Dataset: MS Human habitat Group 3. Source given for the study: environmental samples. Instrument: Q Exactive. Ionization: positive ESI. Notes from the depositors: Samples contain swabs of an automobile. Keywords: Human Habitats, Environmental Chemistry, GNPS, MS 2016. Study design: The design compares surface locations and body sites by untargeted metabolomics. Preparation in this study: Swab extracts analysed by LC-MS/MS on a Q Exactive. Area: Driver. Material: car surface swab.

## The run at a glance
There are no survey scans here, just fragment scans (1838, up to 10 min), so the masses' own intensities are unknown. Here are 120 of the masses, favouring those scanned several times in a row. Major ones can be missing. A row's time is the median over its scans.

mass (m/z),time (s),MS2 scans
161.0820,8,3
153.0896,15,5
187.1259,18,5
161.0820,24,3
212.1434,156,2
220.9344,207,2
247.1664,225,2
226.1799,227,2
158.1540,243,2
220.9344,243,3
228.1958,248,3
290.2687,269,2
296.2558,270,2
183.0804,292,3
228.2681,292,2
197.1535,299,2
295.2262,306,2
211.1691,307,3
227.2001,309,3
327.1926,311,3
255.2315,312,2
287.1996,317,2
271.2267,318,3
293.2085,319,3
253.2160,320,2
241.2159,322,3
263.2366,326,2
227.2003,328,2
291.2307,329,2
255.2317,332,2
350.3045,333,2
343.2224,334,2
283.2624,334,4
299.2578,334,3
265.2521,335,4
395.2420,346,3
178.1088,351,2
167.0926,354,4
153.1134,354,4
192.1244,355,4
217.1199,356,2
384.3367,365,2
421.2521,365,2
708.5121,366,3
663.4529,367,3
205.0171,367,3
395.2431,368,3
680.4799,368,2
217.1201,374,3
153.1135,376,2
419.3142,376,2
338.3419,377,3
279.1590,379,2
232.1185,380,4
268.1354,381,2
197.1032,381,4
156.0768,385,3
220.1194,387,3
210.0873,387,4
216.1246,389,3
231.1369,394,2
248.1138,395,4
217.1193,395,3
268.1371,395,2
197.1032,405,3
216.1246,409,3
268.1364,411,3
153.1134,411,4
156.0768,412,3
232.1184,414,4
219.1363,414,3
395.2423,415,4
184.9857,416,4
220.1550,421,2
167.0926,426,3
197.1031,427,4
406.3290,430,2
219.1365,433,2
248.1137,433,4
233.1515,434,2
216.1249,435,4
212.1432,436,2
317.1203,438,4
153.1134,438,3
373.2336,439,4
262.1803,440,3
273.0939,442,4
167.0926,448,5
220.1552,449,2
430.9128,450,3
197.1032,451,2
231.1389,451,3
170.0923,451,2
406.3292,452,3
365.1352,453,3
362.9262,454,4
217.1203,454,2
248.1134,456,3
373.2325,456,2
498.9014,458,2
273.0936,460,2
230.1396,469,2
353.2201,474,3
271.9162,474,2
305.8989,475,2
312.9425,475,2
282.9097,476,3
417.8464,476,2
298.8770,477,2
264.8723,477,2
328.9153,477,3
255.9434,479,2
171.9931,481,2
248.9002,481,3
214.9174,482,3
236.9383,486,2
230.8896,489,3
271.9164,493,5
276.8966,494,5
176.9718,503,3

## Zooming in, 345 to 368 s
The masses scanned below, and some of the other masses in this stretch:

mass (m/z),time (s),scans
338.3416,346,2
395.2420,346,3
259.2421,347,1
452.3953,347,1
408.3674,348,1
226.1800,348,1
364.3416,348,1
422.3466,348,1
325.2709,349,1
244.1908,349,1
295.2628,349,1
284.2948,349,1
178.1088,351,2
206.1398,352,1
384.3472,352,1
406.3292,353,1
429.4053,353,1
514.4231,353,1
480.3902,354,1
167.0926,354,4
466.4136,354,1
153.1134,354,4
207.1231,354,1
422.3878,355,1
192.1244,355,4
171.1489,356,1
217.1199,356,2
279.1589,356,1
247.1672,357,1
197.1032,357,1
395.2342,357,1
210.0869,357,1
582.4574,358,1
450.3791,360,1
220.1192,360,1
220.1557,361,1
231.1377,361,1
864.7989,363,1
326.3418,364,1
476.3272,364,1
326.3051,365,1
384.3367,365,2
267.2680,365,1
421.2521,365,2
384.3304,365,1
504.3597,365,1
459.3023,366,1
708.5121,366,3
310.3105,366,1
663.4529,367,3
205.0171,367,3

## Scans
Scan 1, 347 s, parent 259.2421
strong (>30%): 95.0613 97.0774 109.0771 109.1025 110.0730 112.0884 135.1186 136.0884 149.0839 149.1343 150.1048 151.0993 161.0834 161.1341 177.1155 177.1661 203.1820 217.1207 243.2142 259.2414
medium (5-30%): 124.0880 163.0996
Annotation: Ion formula probably C19H31+. Much of the strong signal is not assigned to this ion.

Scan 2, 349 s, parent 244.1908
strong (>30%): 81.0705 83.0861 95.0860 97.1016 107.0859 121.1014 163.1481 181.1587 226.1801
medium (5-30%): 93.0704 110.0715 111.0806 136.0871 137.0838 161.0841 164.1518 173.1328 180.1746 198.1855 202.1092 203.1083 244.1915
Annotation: Likely formula C13H25NO3 ([M+H]+, ion C13H26NO3+).
Structure candidates for C13H25NO3 [M+H]+, most likely first:
13-amino-13-oxotridecanoic acid, NC(=O)CCCCCCCCCCCC(=O)O (in silico) 14%
other 86%
Peak assignments:
81.0705 C6H9+
83.0861 C6H11+
93.0704 C7H9+
95.0860 C7H11+
97.1016 C7H13+
107.0859 C8H11+
111.0806 C7H11O+
121.1014 C9H13+
163.1481 C12H19+
173.1328 C13H17+
180.1746 C12H22N+ (loss of CH2O2 + H2O)
181.1587 C12H21O+ (loss of CH5NO2)
198.1855 C12H24NO+ (loss of CH2O2)
226.1801 C13H24NO2+ (loss of H2O)
244.1915 precursor

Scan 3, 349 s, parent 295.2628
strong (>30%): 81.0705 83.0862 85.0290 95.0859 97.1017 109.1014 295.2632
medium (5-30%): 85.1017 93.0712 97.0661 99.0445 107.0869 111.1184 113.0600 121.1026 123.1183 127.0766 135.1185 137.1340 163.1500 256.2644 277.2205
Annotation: The ion is C19H35O2+.
Peak assignments:
81.0705 C6H9+
83.0862 C6H11+
85.0290 C4H5O2+
85.1017 C6H13+
95.0859 C7H11+
97.0661 C6H9O+
97.1017 C7H13+
99.0445 C5H7O2+
107.0869 C8H11+
109.1014 C8H13+
113.0600 C6H9O2+
121.1026 C9H13+
127.0766 C7H11O2+
295.2632 precursor

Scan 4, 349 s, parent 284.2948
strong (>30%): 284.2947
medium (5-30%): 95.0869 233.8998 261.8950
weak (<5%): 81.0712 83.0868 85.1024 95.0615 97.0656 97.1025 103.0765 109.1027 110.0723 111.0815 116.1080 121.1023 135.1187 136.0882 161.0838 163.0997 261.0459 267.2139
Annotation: Likely formula C18H37NO ([M+H]+, ion C18H38NO+).

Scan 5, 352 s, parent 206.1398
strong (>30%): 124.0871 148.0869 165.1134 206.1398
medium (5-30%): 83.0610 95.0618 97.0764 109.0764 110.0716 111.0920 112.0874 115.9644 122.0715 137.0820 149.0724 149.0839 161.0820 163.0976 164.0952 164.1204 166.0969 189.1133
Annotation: The ion is C10H16N5+. Another ion of the same compound would help confirm this.
Peak assignments:
83.0610 C4H7N2+
97.0764 C5H9N2+
109.0764 C6H9N2+ (loss of C4H7N3)
110.0716 C5H8N3+ (loss of C5H8N2)
111.0920 C6H11N2+ (loss of C4H5N3)
112.0874 C5H10N3+ (loss of C5H6N2)
122.0715 C6H8N3+ (loss of C4H8N2)
124.0871 C6H10N3+ (loss of C4H6N2)
137.0820 C6H9N4+ (loss of C4H7N)
148.0869 C8H10N3+ (loss of C2H6N2)
161.0820 C8H9N4+ (loss of C2H7N)
163.0976 C8H11N4+ (loss of C2H5N)
165.1134 C8H13N4+ (loss of C2H3N)
189.1133 C10H13N4+ (loss of NH3)
206.1398 precursor

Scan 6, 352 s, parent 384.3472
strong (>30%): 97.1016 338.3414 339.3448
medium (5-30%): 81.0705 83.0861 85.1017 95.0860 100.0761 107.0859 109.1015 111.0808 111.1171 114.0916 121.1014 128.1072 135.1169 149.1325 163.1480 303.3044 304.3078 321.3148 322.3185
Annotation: Likely formula C23H45NO3 ([M+H]+, ion C23H46NO3+).

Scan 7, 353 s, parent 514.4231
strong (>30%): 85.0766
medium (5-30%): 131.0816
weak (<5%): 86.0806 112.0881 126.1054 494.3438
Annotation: Small ions: 131.0816 C5H11N2O2+, 85.0766 C4H9N2+.

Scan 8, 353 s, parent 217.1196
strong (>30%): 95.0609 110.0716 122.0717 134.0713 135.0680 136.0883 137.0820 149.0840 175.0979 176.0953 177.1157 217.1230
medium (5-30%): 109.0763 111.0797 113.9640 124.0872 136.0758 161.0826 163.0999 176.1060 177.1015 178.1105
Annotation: Small ions: 161.0826 C8H9N4+, 134.0713 C7H8N3+, 122.0717 C6H8N3+, 110.0716 C5H8N3+, 109.0763 C6H9N2+, 95.0609 C5H7N2+.

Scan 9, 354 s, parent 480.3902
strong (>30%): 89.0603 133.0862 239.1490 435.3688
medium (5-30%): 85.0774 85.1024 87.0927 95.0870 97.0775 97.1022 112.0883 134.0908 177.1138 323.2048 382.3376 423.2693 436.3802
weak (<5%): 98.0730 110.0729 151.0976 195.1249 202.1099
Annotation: Ion formula probably C25H54NO7+.
Peak assignments:
85.1024 C6H13+
97.1022 C7H13+
151.0976 C6H15O4+
239.1490 C10H23O6+
435.3688 C24H51O6+ (loss of CH3NO)

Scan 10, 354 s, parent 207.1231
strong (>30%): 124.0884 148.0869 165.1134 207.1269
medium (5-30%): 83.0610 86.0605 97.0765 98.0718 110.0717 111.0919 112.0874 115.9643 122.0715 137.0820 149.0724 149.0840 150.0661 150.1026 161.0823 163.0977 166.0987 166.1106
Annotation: Ion formula probably C10H15N4O+. This spectrum alone may not be enough to confirm it.
Peak assignments:
83.0610 C4H7N2+
86.0605 C4H8NO+
97.0765 C5H9N2+
98.0718 C4H8N3+
110.0717 C5H8N3+ (loss of C5H7NO)
111.0919 C6H11N2+ (loss of C4H4N2O)
112.0874 C5H10N3+ (loss of C5H5NO)
122.0715 C6H8N3+ (loss of C4H7NO)
137.0820 C6H9N4+ (loss of C4H6O)
148.0869 C8H10N3+ (loss of C2H5NO)
149.0724 C8H9N2O+ (loss of C2H6N2)
149.0840 C9H11NO+•
150.0661 C7H8N3O+ (loss of C3H7N)
150.1026 C8H12N3+ (loss of C2H3NO)
161.0823 C8H9N4+ (loss of C2H6O)
163.0977 C8H11N4+ (loss of C2H4O)
165.1134 C8H13N4+ (loss of C2H2O)
166.0987 C8H12N3O+ (loss of C2H3N)
166.1106 C9H14N2O+•
207.1269 precursor

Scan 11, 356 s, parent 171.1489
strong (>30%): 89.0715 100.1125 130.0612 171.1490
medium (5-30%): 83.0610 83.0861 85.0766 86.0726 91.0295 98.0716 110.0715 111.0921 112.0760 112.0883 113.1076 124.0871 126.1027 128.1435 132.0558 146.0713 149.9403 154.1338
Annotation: Ion formula probably C9H19N2O+.

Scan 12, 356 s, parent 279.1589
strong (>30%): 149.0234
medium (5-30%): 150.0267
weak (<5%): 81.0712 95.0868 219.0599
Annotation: [M+H]+ of C16H22O4; a weak lead is Dibutyl phthalate, CCCCOC(=O)c1ccccc1C(=O)OCCCC or something close to it.
Peak assignments:
149.0234 C8H5O3+

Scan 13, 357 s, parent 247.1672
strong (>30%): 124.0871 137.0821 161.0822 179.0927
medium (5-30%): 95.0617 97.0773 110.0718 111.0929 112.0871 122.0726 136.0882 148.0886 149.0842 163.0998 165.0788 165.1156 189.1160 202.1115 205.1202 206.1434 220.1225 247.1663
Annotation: Ion formula probably C12H19N6+. This scan alone may not settle the call.
Peak assignments:
95.0617 C5H7N2+
97.0773 C5H9N2+
110.0718 C5H8N3+
111.0929 C6H11N2+
112.0871 C5H10N3+
122.0726 C6H8N3+
124.0871 C6H10N3+
136.0882 C7H10N3+
137.0821 C6H9N4+
161.0822 C8H9N4+ (loss of C4H10N2)
205.1202 C9H13N6+ (loss of C3H6)
247.1663 precursor

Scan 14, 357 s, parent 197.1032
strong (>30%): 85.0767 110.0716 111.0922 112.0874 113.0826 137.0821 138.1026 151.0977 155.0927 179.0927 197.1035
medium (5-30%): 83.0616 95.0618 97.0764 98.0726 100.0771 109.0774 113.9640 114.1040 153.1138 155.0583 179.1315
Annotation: Likely formula C8H12N4O2 ([M+H]+, ion C8H13N4O2+).
Structure candidates for C8H12N4O2 [M+H]+, most likely first:
2-acetamido-3-(1H-imidazol-5-yl)propanamide, CC(=O)NC(Cc1cnc[nH]1)C(N)=O 9%
N-acetyl-2-amino-3-(1H-imidazol-5-yl)propanamide, CC(=O)NC(=O)C(N)Cc1cnc[nH]1 6%
CC(=N)NC(Cc1cnc[nH]1)C(=O)O (in silico) 3%
other 82%
Peak assignments:
83.0616 C4H7N2+
85.0767 C4H9N2+
97.0764 C5H9N2+
110.0716 C5H8N3+ (loss of C3H5NO2)
111.0922 C6H11N2+ (loss of C2H2N2O2)
112.0874 C5H10N3+ (loss of C3H3NO2)
113.0826 C4H9N4+ (loss of C4H4O2)
114.1040 C5H12N3+ (loss of C3HNO2)
137.0821 C6H9N4+ (loss of C2H4O2)
138.1026 C7H12N3+ (loss of CHNO2)
151.0977 C7H11N4+ (loss of CH2O2)
153.1138 C7H13N4+ (loss of CO2)
155.0927 C6H11N4O+ (loss of C2H2O)
179.0927 C8H11N4O+ (loss of H2O)
197.1035 precursor

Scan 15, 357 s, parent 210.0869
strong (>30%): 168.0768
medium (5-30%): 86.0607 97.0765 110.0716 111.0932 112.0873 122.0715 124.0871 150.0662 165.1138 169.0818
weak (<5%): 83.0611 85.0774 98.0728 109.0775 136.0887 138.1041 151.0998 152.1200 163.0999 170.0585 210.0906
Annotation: Ion formula probably C9H12N3O3+.
Peak assignments:
83.0611 C4H7N2+
86.0607 C4H8NO+
97.0765 C5H9N2+
110.0716 C5H8N3+
112.0873 C5H10N3+ (loss of C4H2O3)
122.0715 C6H8N3+ (loss of C3H4O3)
124.0871 C6H10N3+ (loss of C3H2O3)
150.0662 C7H8N3O+ (loss of C2H4O2)
168.0768 C7H10N3O2+ (loss of C2H2O)
210.0906 precursor

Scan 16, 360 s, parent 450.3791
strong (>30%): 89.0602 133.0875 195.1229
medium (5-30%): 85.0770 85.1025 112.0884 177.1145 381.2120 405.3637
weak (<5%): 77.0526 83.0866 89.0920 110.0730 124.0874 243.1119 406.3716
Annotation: Likely formula C24H48O6 ([M+NH4]+, ion C24H52NO6+).
Peak assignments:
83.0866 C6H11+
195.1229 C8H19O5+

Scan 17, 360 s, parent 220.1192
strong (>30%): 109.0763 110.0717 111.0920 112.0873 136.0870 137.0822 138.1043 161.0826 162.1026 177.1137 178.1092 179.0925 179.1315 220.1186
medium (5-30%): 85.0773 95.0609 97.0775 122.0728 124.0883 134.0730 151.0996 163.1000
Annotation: Ion formula probably C10H14N5O+.
Peak assignments:
85.0773 C4H9N2+
95.0609 C5H7N2+
109.0763 C6H9N2+
110.0717 C5H8N3+
111.0920 C6H11N2+
112.0873 C5H10N3+
136.0870 C7H10N3+ (loss of C3H4N2O)
137.0822 C6H9N4+ (loss of C4H5NO)
161.0826 C8H9N4+ (loss of C2H5NO)
162.1026 C9H12N3+ (loss of CH2N2O)
178.1092 C8H12N5+ (loss of C2H2O)
179.0925 C8H11N4O+ (loss of C2H3N)
220.1186 precursor

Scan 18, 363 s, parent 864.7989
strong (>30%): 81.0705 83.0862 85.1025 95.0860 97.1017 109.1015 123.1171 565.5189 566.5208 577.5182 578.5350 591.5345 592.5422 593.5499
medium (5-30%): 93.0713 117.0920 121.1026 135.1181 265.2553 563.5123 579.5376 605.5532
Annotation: triacylglycerol; TG 51:1; C54H102O6; [M+NH4]+. Sum composition; the individual chains are not resolved.
Peak assignments:
81.0705 C6H9+
83.0862 C6H11+
95.0860 C7H11+
97.1017 C7H13+
109.1015 C8H13+
117.0920 C6H13O2+
121.1026 C9H13+
123.1171 C9H15+
135.1181 C10H15+
605.5532 C39H73O4+

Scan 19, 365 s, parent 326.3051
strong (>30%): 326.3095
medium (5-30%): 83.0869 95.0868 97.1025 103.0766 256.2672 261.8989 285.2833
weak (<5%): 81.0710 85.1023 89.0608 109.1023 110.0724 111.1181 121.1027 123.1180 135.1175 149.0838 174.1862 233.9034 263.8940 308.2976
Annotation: Small ions: 174.1862 C10H24NO+.

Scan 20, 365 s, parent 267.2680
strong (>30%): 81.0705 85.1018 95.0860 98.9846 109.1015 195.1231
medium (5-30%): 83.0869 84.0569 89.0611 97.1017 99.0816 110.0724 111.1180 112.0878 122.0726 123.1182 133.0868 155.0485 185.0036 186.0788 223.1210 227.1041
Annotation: The ion is C18H35O+.
Peak assignments:
81.0705 C6H9+
85.1018 C6H13+
95.0860 C7H11+
97.1017 C7H13+
99.0816 C6H11O+
109.1015 C8H13+
111.1180 C8H15+
123.1182 C9H15+

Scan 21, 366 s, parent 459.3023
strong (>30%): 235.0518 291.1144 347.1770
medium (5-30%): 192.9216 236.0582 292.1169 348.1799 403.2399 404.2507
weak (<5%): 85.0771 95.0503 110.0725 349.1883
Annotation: Likely formula C28H43O3P ([M+H]+, ion C28H44O3P+).

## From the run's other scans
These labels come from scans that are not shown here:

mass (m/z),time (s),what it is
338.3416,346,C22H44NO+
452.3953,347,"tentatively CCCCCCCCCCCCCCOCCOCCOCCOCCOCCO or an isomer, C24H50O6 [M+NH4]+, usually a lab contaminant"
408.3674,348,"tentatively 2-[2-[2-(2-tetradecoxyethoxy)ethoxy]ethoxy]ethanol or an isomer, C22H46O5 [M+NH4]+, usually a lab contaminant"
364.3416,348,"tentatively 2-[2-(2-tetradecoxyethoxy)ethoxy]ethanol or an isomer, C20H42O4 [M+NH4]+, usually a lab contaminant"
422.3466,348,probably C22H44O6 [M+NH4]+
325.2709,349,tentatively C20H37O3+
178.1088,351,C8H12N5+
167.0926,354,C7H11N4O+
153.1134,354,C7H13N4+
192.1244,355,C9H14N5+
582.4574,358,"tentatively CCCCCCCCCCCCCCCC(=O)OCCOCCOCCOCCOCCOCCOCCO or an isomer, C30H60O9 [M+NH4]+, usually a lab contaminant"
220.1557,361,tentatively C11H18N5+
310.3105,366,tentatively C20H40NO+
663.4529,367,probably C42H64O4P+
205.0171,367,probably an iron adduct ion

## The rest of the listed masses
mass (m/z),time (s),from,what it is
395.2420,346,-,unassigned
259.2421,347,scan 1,tentatively C19H31+ (the spectrum may be mixed)
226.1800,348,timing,probably [M+H-H2O]+ of the molecule that gives 244.1908 (C13H25NO3)
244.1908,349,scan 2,probably C13H25NO3 [M+H]+
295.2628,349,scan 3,C19H35O2+
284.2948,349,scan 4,probably C18H37NO [M+H]+
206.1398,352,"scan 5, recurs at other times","probably C10H16N5+ (perhaps background, or a peak's tail)"
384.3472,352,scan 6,probably C23H45NO3 [M+H]+
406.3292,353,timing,probably [M+Na]+ of the molecule that gives 384.3472 (C23H45NO3)
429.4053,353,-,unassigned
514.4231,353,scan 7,unassigned
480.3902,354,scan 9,tentatively C25H54NO7+
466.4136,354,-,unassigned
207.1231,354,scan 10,tentatively C10H15N4O+
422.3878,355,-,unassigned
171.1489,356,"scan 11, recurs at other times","tentatively C9H19N2O+ (perhaps background, or a peak's tail)"
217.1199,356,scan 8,unassigned
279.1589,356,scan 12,"tentatively Dibutyl phthalate or an isomer, C16H22O4 [M+H]+, usually a lab contaminant"
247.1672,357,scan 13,tentatively C12H19N6+
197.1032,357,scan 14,probably C8H12N4O2 [M+H]+
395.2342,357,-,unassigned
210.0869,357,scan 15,tentatively C9H12N3O3+
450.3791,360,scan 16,probably C24H48O6 [M+NH4]+
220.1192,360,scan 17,tentatively C10H14N5O+
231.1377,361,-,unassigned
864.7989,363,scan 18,"TG 51:1, C54H102O6 [M+NH4]+"
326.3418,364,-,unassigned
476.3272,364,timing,probably [M+NH4]+ of the molecule that gives 459.3023 (C28H43O3P)
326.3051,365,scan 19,unassigned
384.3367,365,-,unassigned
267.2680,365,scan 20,C18H35O+
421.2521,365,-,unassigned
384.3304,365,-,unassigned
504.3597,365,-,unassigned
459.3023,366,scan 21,probably C28H43O3P [M+H]+
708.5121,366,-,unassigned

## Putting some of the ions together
- At 349 s, 2 masses probably come from one molecule, C13H25NO3: 244.1908 [M+H]+ and 226.1800 [M+H-H2O]+.
- At 352 s, 2 masses probably come from one molecule, C23H45NO3: 384.3472 [M+H]+ and 406.3292 [M+Na]+.
- At 366 s, 2 masses probably come from one molecule, C28H43O3P: 459.3023 [M+H]+ and 476.3272 [M+NH4]+.